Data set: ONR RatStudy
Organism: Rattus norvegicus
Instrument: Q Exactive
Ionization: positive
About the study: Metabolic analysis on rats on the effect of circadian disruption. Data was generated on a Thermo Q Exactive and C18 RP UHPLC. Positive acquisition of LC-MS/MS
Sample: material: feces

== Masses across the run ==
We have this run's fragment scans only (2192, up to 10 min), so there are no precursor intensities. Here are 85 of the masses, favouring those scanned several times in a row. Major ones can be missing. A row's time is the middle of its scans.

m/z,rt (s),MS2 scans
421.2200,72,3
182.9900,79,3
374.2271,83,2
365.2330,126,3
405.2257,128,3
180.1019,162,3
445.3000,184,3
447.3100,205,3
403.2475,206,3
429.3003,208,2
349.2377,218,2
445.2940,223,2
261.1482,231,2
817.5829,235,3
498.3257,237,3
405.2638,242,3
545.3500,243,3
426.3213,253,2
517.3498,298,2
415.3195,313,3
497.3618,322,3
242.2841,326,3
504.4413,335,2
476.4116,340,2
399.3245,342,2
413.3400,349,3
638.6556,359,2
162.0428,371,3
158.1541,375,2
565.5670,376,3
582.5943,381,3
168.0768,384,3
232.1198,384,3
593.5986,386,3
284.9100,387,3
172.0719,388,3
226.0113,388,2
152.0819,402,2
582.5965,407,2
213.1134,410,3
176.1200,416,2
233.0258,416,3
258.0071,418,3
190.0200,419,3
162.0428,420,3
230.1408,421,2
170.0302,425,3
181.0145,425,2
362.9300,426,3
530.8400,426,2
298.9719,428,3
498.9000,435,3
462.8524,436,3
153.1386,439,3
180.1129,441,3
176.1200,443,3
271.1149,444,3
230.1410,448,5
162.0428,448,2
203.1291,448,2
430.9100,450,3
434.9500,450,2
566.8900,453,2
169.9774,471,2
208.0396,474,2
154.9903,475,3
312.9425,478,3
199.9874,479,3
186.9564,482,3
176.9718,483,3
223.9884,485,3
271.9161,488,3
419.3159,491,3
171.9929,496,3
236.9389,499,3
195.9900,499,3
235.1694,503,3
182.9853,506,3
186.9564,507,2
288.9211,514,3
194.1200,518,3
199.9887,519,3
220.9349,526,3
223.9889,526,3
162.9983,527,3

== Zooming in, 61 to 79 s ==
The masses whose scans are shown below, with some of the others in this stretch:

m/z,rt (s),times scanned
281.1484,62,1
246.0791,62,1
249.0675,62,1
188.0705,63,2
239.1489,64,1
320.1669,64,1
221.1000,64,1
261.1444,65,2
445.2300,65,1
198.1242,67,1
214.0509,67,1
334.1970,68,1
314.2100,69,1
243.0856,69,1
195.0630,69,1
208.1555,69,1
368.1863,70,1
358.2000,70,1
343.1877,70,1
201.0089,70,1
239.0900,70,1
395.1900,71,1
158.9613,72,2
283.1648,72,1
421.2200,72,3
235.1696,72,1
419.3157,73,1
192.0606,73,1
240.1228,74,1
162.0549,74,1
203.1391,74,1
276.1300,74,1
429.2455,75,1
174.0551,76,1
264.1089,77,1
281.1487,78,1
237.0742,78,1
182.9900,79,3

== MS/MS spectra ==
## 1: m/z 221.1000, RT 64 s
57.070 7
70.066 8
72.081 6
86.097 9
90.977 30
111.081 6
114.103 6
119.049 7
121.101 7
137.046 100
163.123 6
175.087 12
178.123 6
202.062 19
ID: By mass alone: 121.101 C9H13+, 86.097 C5H12N+, 72.081 C4H10N+, 70.066 C4H8N+, 57.070 C4H9+.

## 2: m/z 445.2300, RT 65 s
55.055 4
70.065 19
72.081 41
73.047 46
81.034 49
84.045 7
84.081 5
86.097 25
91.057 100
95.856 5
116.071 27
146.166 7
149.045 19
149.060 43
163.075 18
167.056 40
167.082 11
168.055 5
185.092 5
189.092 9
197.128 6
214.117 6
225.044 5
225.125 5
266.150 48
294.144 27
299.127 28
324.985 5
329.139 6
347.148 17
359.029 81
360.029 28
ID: By mass alone: 146.166 C7H20N3+, 116.071 C5H10NO2+, 86.097 C5H12N+, 72.081 C4H10N+, 70.065 C4H8N+.

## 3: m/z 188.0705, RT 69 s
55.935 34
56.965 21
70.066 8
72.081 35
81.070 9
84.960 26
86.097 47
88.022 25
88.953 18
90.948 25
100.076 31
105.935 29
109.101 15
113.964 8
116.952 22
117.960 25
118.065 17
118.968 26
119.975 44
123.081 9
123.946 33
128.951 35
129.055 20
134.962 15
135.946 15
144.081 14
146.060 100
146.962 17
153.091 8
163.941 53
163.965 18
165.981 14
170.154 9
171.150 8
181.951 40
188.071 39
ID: Ion formula probably C11H10NO2+. Possibly formed in the source. Some main peaks are unassigned, so the spectrum may be mixed.

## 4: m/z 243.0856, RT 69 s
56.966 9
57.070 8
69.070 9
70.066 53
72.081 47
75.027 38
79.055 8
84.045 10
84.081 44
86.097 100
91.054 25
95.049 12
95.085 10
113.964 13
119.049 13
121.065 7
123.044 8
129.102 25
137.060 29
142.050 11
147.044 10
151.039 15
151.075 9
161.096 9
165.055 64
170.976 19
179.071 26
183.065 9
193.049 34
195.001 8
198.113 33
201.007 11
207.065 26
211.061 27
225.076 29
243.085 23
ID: Mass differences fit H2O to 225.076, CH4O to 211.061, 2 H2O to 207.065, CH2O2 + H2O to 179.071. By mass alone: 91.054 C7H7+, 84.081 C5H10N+, 84.045 C4H6NO+, 72.081 C4H10N+, 70.066 C4H8N+.

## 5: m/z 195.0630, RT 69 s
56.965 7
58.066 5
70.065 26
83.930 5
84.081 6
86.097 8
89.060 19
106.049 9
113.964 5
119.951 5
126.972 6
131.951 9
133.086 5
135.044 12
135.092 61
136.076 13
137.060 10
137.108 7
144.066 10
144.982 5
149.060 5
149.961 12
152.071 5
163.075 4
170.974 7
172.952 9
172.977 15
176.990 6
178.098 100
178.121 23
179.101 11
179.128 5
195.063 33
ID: By mass alone: 144.066 C6H10NO3+, 89.060 C4H9O2+, 58.066 C3H8N+.

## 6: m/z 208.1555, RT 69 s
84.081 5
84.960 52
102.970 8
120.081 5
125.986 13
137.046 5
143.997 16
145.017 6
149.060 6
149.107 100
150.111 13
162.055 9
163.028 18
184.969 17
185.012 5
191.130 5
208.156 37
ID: Ion formula probably C10H18N5+. The call may need more than this one scan.

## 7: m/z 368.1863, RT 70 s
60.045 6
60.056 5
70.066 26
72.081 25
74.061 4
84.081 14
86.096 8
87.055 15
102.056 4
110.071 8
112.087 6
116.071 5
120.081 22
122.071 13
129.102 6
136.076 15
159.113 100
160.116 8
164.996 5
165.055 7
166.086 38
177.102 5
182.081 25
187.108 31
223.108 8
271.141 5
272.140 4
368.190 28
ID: By mass alone: 120.081 C8H10N+, 87.055 C3H7N2O+, 84.081 C5H10N+, 72.081 C4H10N+, 70.066 C4H8N+.

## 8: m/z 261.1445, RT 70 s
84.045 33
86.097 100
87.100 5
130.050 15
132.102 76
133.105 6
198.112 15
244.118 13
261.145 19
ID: Level 2: gamma-Glutamylleucine | C11H20N2O5 | [M+H]+ | CC(C)CC(N=C(O)CCC(N)C(=O)O)C(=O)O A positional isomer or stereoisomer could give the same spectrum. Compound class: Organic acids and derivatives > Carboxylic acids and derivatives.

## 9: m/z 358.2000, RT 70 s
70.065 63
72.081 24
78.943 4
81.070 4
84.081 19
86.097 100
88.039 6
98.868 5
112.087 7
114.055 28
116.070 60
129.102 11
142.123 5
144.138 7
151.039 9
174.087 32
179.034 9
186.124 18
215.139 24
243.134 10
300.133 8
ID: Likely formula C16H27N3O6 ([M+H]+, ion C16H28N3O6+). This scan alone may not settle the call. Confidence 0.78.
Possible structures for C16H27N3O6 [M+H]+ (probability): Ile-Glu-Pro, CCC(C)C(N)C(=O)NC(CCC(=O)O)C(=O)N1CCCC1C(=O)O (0.19) | Leu-Glu-Pro, CC(C)CC(N)C(=O)NC(CCC(=O)O)C(=O)N1CCCC1C(=O)O (0.05) | other (0.76)

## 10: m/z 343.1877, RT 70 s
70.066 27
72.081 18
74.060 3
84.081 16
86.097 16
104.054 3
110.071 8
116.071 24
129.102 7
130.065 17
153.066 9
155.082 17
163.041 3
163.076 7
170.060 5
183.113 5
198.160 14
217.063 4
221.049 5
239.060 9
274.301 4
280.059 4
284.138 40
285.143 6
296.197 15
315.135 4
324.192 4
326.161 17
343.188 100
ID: Likely formula C17H22N6O2 ([M+H]+, ion C17H23N6O2+). Confidence 0.89.
Possible structures for C17H22N6O2 [M+H]+ (probability): NC(N)=NCCCC1NC(=O)C(Cc2c[nH]c3ccccc23)NC1=O (0.50) | other (0.50)

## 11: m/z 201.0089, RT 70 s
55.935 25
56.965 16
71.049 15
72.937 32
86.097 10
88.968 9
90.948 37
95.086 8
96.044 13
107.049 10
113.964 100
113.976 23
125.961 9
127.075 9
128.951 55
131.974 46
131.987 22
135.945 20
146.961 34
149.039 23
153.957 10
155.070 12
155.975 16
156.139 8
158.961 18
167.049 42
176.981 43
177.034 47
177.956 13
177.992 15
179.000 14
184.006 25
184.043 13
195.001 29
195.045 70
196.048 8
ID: Reads as inorganic or metal-containing ion. Confidence 0.80.

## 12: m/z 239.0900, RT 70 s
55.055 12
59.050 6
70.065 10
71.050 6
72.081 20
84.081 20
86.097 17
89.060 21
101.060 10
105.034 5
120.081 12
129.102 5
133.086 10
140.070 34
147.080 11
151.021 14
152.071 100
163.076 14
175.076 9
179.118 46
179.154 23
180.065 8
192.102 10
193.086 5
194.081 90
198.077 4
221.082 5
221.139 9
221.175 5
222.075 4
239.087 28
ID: By mass alone: 89.060 C4H9O2+, 86.097 C5H12N+, 84.081 C5H10N+, 72.081 C4H10N+, 55.055 C4H7+.

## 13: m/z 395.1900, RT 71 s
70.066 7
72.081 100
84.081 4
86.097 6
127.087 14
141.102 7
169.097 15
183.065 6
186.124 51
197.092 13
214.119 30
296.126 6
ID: Assigned product ions: 214.119 C9H16N3O3+, 186.124 C8H16N3O2+, 169.097 C8H13N2O2+, 72.081 C4H10N+. [M+H]+ of C18H26N4O6; a weak lead is Asn-Val-Tyr, CC(C)C(NC(=O)C(N)CC(N)=O)C(=O)NC(Cc1ccc(O)cc1)C(=O)O or something close to it. Confidence 0.52.

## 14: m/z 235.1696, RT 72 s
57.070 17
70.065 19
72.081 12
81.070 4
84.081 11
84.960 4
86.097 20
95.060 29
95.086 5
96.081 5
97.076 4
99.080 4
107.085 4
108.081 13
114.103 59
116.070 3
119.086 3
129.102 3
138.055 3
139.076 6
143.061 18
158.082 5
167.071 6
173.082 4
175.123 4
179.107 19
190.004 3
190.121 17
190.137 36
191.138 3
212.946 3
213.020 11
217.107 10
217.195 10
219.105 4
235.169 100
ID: Mass differences fit C4H8 to 179.107. By mass alone: 86.097 C5H12N+, 84.081 C5H10N+, 72.081 C4H10N+, 70.065 C4H8N+, 57.070 C4H9+.

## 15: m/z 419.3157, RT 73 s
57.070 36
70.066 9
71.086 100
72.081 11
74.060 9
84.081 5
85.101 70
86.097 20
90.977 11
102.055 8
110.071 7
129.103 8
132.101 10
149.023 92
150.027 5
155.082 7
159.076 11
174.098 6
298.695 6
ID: By mass alone: 159.076 C6H11N2O3+, 86.097 C5H12N+, 85.101 C6H13+, 71.086 C5H11+, 57.070 C4H9+.

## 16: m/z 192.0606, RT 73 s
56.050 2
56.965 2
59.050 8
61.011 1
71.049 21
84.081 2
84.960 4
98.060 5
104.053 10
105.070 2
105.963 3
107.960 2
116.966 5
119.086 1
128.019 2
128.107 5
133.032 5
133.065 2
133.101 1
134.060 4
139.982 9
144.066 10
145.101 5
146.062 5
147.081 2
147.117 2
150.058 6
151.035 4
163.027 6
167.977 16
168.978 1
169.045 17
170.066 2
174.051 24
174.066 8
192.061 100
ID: Mass differences fit H2O to 174.051. By mass alone: 119.086 C9H11+, 105.070 C8H9+.

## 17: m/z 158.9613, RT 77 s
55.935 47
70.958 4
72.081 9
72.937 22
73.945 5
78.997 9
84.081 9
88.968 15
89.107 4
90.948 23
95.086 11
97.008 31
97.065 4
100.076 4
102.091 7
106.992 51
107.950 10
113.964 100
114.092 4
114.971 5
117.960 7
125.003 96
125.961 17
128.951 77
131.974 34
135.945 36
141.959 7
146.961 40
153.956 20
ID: Reads as salt cluster ion. Confidence 0.80.

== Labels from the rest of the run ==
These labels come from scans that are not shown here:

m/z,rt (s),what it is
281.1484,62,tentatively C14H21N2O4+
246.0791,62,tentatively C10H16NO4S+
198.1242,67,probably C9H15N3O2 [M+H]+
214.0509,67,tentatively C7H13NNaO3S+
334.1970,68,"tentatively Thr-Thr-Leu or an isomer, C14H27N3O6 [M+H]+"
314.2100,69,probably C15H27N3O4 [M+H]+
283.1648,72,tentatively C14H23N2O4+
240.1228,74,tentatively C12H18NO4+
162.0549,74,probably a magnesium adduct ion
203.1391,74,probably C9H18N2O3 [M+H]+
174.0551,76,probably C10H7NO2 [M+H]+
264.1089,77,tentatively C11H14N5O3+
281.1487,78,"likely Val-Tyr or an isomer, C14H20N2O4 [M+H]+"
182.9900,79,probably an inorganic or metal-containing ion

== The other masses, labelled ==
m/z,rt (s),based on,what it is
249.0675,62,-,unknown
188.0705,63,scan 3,tentatively C11H10NO2+ (the spectrum may be mixed)
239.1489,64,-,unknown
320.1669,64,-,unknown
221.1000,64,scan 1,unknown
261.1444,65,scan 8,"putatively gamma-Glutamylleucine or an isomer, C11H20N2O5 [M+H]+"
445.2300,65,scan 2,unknown
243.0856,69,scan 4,unknown
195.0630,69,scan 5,unknown
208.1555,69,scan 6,tentatively C10H18N5+
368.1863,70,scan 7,unknown
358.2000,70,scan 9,probably C16H27N3O6 [M+H]+
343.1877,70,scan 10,probably C17H22N6O2 [M+H]+
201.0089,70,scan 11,probably an inorganic or metal-containing ion
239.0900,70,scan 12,unknown
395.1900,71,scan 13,"tentatively Asn-Val-Tyr or an isomer, C18H26N4O6 [M+H]+"
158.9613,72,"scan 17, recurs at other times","probably a salt cluster ion (perhaps background, or a peak's tail)"
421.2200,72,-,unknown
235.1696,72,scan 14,unknown
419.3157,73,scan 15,unknown
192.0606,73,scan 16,unknown
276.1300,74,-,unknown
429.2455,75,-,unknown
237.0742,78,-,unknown